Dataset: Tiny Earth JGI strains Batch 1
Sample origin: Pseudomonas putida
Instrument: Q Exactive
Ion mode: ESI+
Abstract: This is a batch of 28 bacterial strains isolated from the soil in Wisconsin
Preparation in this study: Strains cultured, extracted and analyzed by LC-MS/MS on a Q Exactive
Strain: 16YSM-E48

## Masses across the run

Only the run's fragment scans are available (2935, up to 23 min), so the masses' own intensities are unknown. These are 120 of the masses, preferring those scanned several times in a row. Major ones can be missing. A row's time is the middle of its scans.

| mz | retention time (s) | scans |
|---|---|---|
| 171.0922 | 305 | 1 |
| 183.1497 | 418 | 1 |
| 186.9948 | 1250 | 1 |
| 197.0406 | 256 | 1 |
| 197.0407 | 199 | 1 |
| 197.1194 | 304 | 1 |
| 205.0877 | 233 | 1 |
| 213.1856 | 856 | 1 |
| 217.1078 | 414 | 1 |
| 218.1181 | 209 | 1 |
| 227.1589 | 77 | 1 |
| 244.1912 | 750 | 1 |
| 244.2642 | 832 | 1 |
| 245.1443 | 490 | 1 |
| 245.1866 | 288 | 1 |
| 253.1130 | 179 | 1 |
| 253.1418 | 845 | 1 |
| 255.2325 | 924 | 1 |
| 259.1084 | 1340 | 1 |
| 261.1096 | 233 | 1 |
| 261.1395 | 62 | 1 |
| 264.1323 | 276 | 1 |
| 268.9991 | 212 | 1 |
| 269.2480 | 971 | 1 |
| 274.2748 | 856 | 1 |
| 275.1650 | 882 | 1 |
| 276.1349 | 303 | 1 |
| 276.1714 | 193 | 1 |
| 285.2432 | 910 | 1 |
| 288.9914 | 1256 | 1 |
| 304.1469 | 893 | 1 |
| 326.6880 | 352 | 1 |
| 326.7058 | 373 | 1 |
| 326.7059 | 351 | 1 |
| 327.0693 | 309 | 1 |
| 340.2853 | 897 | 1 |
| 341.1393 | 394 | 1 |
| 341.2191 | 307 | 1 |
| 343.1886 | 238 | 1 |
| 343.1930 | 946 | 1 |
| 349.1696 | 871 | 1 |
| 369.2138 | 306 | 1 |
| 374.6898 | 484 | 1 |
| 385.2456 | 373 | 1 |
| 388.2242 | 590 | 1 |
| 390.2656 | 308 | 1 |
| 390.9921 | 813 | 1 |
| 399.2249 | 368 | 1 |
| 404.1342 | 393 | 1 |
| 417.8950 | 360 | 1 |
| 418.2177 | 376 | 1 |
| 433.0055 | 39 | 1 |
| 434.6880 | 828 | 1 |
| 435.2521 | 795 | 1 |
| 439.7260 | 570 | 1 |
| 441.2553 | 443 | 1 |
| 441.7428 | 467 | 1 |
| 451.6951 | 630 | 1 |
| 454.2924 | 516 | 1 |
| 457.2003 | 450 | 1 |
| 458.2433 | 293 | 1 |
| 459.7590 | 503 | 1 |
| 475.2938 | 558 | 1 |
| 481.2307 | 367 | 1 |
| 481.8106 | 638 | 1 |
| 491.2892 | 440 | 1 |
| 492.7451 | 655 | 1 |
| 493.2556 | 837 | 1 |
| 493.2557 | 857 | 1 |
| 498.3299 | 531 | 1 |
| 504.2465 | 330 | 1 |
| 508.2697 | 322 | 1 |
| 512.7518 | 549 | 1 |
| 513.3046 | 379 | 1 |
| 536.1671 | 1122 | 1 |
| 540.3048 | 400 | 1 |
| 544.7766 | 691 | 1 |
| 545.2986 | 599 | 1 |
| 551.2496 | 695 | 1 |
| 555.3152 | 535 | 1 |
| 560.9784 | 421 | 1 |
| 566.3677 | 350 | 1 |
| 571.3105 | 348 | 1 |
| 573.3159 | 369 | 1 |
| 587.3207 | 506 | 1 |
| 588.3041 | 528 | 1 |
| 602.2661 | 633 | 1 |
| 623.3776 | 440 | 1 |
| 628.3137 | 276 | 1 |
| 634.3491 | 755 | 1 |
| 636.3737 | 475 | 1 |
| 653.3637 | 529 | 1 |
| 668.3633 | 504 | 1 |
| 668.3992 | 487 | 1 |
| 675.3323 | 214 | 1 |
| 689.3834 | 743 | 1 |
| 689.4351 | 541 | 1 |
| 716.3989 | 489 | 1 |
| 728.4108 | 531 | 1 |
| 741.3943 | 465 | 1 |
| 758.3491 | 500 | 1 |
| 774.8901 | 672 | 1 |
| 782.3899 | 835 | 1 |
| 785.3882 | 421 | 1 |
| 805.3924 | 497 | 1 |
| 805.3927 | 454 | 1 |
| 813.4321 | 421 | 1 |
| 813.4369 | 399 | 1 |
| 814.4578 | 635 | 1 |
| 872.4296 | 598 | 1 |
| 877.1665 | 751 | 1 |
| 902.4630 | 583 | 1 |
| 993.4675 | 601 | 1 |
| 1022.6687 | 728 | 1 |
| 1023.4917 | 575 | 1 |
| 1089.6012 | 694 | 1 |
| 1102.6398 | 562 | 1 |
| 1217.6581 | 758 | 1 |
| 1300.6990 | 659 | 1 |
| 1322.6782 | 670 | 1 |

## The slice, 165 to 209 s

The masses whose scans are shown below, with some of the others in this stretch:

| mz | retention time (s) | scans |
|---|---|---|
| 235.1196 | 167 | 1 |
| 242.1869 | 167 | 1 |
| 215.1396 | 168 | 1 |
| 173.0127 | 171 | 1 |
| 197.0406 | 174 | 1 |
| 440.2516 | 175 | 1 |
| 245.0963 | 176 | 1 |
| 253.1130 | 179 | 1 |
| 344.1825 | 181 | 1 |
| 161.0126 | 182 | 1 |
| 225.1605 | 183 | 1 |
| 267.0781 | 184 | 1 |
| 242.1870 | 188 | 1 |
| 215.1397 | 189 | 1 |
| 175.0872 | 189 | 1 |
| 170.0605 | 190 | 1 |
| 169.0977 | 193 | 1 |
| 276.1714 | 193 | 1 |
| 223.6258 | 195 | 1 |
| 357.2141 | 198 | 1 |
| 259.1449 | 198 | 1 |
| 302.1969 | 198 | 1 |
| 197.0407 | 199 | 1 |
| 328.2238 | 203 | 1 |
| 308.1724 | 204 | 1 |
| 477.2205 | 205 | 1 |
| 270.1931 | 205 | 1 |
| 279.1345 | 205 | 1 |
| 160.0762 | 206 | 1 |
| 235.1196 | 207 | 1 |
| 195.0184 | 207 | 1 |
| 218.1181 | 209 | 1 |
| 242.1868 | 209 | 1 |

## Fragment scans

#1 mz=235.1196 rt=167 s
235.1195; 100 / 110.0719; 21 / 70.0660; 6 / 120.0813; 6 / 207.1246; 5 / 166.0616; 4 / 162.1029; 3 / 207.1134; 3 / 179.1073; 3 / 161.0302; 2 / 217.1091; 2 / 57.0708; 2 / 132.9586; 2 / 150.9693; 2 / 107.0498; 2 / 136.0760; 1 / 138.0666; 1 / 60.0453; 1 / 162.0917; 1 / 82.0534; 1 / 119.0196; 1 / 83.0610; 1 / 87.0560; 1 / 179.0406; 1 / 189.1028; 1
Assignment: C11H14N4O2, [M+H]+: Cyclo(his-pro) or an isomer (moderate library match). O=C1NC(Cc2cnc[nH]2)C(=O)N2CCCC12

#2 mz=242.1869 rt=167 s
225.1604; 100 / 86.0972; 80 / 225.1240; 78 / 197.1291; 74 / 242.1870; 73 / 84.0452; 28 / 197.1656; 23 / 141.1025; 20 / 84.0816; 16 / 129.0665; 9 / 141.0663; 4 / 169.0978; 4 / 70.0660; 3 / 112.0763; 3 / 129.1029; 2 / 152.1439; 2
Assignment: The ion is C12H24N3O2+. Class: Carboximidic acids and derivatives.
Candidates for C12H23N3O2 [M+H]+, with the chance of each: 3-(4-aminobutyl)-6-(2-methylpropyl)piperazine-2,5-dione, CC(C)CC1NC(=O)C(CCCCN)NC1=O, p=0.19; 3-(4-aminobutyl)-6-[(2S)-butan-2-yl]piperazine-2,5-dione, CCC(C)C1NC(=O)C(CCCCN)NC1=O (in silico), p=0.04; something else, p=0.77

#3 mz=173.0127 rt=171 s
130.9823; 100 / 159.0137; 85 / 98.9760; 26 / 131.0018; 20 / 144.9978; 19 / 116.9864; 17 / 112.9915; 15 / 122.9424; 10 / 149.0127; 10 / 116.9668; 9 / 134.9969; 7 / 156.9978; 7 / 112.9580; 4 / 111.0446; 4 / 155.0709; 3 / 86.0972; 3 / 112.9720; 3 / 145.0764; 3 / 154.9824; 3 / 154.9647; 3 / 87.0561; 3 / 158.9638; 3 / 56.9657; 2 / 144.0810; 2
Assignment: Mass differences fit C2H2O to 131.0018, C2H4O2 to 112.9915. No formula scored well. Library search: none.

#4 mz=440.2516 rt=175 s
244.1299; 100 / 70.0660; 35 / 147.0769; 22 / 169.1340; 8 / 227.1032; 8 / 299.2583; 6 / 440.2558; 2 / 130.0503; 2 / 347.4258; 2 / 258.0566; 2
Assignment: C20H34N5O6+; most likely C20H33N5O6 as [M+H]+. No structure assigned. Class: Polypeptides.
Candidates for C20H33N5O6 [M+H]+, with the chance of each: CC(C)C(NC(=O)C1CCCN1)C(=O)N1CCCC1C(=O)NC(CCC(N)=O)C(=O)O (in silico), p=0.22; something else, p=0.78

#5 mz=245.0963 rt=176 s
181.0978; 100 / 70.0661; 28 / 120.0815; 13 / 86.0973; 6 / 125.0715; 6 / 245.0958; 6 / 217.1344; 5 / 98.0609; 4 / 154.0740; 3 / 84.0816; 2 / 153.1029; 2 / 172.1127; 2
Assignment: C10H17N2O3S+; most likely C10H16N2O3S as [M+H]+. No structure assigned. Class: Carboxylic acids and derivatives.
Candidates for C10H16N2O3S [M+H]+, with the chance of each: Cyclo(L-Pro-OMet), C[S+]([O-])CCC1NC(=O)C2CCCN2C1=O, p=0.35; something else, p=0.65

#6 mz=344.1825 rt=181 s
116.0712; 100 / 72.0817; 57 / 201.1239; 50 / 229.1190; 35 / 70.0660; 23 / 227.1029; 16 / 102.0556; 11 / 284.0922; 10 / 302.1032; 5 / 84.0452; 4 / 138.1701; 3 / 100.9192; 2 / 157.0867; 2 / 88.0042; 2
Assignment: C15H26N3O6+; most likely C15H25N3O6 as [M+H]+. No structure assigned. Class: Carboxylic acids and derivatives.
Candidates for C15H25N3O6 [M+H]+, with the chance of each: Val-Glu-Pro, CC(C)C(N)C(=O)NC(CCC(=O)O)C(=O)N1CCCC1C(=O)O, p=0.38; Glu-Val-Pro, CC(C)C(NC(=O)C(N)CCC(=O)O)C(=O)N1CCCC1C(=O)O, p=0.11; something else, p=0.51

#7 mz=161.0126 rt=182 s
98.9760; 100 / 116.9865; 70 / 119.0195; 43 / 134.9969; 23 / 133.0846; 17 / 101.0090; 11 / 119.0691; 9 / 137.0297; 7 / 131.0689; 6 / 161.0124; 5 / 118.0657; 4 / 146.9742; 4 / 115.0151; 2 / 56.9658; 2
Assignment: Likely magnesium adduct ion: MgC4H9O3S+.

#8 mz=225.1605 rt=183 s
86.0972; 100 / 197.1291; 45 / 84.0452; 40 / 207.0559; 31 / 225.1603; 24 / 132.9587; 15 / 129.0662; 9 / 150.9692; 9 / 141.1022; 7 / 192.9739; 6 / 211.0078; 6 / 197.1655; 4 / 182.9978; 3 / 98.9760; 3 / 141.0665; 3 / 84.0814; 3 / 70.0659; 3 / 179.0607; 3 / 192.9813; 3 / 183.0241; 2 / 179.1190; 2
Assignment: The ion is C12H21N2O2+.

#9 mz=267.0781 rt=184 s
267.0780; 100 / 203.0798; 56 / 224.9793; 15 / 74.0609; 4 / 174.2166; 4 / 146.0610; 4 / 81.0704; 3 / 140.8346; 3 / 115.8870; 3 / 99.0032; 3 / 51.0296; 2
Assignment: Tentative composition C10H16N2NaO3S+.

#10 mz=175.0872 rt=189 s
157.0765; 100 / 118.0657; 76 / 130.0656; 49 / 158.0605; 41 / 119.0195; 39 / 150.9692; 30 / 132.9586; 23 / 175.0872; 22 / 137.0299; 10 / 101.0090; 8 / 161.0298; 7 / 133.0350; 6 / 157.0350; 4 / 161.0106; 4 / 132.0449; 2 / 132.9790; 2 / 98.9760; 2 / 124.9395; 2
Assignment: The ion is C10H11N2O+. May be an in-source fragment.

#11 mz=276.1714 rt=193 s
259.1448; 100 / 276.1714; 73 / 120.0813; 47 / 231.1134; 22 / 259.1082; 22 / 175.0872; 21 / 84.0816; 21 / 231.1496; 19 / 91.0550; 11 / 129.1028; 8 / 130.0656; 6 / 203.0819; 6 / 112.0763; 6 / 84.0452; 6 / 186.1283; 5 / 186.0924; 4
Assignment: Tentative composition C15H22N3O2+.
Candidates for C15H21N3O2 [M+H]+, with the chance of each: 3-(4-aminobutyl)-6-benzylpiperazine-2,5-dione, NCCCCC1NC(=O)C(Cc2ccccc2)NC1=O, p=0.38; something else, p=0.62

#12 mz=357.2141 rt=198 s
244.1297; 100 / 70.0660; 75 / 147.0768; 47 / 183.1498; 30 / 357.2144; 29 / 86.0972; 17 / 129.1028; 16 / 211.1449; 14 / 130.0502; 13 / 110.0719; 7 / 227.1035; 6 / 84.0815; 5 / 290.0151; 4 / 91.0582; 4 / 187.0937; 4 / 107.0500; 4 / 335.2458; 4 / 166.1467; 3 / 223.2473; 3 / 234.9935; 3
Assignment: [M+H]+ of C16H28N4O5; a weak lead is Ile-Pro-Gln, CCC(C)C(N)C(=O)N1CCCC1C(=O)NC(CCC(N)=O)C(=O)O or something close to it.
Candidates for C16H28N4O5 [M+H]+, with the chance of each: Ile-Pro-Gln, CCC(C)C(N)C(=O)N1CCCC1C(=O)NC(CCC(N)=O)C(=O)O, p=0.38; Leu-Pro-Gln, CC(C)CC(N)C(=O)N1CCCC1C(=O)NC(CCC(N)=O)C(=O)O, p=0.20; something else, p=0.42

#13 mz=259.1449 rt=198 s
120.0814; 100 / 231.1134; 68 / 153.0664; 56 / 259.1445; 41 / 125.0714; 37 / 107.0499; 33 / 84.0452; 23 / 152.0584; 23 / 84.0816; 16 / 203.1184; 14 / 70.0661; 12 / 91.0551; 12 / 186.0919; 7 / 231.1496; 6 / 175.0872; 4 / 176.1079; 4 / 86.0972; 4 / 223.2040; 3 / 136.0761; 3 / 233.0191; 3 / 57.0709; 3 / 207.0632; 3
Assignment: The ion is C15H19N2O2+.

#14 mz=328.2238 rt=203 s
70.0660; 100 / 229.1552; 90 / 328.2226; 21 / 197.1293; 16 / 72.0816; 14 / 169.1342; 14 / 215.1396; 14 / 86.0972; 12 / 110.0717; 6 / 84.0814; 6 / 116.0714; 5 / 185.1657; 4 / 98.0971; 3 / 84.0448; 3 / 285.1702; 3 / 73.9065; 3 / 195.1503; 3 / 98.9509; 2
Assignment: [M+H]+ of C16H29N3O4; a weak lead is Diprotin B, CC(C)CC(NC(=O)C1CCCN1C(=O)C(N)C(C)C)C(=O)O or something close to it.
Candidates for C16H29N3O4 [M+H]+, with the chance of each: Diprotin B, CC(C)CC(NC(=O)C1CCCN1C(=O)C(N)C(C)C)C(=O)O, p=0.30; CCC(C)C(NC(=O)C1CCCN1C(=O)C(N)C(C)C)C(=O)O, p=0.11; something else, p=0.59

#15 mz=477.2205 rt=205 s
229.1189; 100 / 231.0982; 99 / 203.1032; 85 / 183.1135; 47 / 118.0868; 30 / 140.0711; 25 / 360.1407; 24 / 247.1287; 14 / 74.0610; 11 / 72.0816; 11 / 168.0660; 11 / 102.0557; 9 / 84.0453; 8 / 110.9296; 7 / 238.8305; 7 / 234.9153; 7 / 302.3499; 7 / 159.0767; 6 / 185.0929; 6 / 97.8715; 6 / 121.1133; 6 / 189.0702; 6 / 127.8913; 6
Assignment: C19H33N4O10+; most likely C19H32N4O10 as [M+H]+. No structure assigned. Class: Polypeptides.
Candidates for C19H32N4O10 [M+H]+, with the chance of each: CC(C)C(NC(=O)C(CCC(=O)O)NC(=O)C(CCC(=O)O)NC(=O)C(N)C(C)O)C(=O)O (in silico), p=0.16; something else, p=0.84

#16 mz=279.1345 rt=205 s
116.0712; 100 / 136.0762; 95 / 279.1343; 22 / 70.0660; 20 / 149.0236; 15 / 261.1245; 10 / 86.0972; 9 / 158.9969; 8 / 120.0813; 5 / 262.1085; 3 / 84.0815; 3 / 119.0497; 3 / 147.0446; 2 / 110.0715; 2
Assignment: [M+H]+, C14H18N2O4, NC(Cc1ccc(O)cc1)C(=O)N1CCCC1C(=O)O, tyrosyl-proline [level 2]

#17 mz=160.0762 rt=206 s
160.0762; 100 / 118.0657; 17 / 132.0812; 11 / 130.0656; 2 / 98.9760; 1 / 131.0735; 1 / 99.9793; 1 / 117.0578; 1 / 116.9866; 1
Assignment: Mass differences fit CO to 132.0812, CH2O to 130.0656, C2H2O to 118.0657. [M+H]+ of C10H9NO; probably Indole-3-acetaldehyde, O=CCc1c[nH]c2ccccc12 or a near isomer.
Candidates for C10H9NO [M+H]+, with the chance of each: Indole-3-acetaldehyde, O=CCc1c[nH]c2ccccc12, p=0.19; something else, p=0.81

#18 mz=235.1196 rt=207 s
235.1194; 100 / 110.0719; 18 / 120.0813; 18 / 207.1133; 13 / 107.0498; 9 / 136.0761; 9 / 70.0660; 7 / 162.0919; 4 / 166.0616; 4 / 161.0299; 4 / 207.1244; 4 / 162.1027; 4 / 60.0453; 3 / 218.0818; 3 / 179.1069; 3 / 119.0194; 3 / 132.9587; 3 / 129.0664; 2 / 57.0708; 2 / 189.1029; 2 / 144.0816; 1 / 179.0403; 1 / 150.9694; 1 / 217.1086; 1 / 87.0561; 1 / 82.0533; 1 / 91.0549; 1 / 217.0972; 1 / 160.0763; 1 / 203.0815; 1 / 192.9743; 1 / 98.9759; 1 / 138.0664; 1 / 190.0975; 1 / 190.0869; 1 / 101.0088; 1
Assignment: The ion is C11H15N4O2+. Class: Carboxylic acids and derivatives.

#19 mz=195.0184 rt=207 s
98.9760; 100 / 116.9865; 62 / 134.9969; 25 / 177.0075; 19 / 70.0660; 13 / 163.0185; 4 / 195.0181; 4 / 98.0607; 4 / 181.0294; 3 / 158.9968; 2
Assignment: Likely calcium adduct ion: CaC4H11O6+.

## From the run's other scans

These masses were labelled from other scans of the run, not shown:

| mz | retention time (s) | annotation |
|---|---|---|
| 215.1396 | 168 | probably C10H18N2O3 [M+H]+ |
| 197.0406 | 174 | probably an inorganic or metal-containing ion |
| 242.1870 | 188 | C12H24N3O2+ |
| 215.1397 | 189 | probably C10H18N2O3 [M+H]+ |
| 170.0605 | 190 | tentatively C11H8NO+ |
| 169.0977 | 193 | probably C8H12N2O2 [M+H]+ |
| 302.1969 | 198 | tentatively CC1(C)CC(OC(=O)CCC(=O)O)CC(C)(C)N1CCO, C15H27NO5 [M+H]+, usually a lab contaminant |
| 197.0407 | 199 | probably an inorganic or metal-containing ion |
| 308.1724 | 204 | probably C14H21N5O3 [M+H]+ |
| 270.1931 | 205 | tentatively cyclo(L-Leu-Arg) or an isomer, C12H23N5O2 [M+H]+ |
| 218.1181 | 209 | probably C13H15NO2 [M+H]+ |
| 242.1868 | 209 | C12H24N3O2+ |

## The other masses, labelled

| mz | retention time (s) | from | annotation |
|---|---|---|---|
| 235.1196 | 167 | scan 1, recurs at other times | tentatively Cyclo(his-pro) or an isomer, C11H14N4O2 [M+H]+ (perhaps background, or a peak's tail) |
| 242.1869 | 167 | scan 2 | C12H24N3O2+ |
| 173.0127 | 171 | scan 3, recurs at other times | no label (perhaps background, or a peak's tail) |
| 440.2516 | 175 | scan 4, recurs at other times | probably C20H33N5O6 [M+H]+ (perhaps background, or a peak's tail) |
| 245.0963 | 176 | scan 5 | probably C10H16N2O3S [M+H]+ |
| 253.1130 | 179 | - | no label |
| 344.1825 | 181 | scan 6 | probably C15H25N3O6 [M+H]+ |
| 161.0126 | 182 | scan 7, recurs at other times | probably a magnesium adduct ion (perhaps background, or a peak's tail) |
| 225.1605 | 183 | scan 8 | C12H21N2O2+ |
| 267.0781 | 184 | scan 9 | tentatively C10H16N2NaO3S+ |
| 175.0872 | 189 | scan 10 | probably C10H11N2O+ |
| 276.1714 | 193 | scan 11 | tentatively C15H22N3O2+ |
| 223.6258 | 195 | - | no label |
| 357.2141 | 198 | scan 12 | tentatively Ile-Pro-Gln or an isomer, C16H28N4O5 [M+H]+ |
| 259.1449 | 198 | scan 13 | C15H19N2O2+ |
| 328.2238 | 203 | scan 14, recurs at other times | tentatively Diprotin B or an isomer, C16H29N3O4 [M+H]+ (perhaps background, or a peak's tail) |
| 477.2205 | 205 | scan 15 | probably C19H32N4O10 [M+H]+ |
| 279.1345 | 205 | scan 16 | putatively tyrosyl-proline, C14H18N2O4 [M+H]+ |
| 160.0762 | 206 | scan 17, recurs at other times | likely Indole-3-acetaldehyde or an isomer, C10H9NO [M+H]+ (perhaps background, or a peak's tail) |
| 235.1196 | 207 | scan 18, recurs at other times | C11H15N4O2+ (perhaps background, or a peak's tail) |
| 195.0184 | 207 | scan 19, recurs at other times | probably a calcium adduct ion (perhaps background, or a peak's tail) |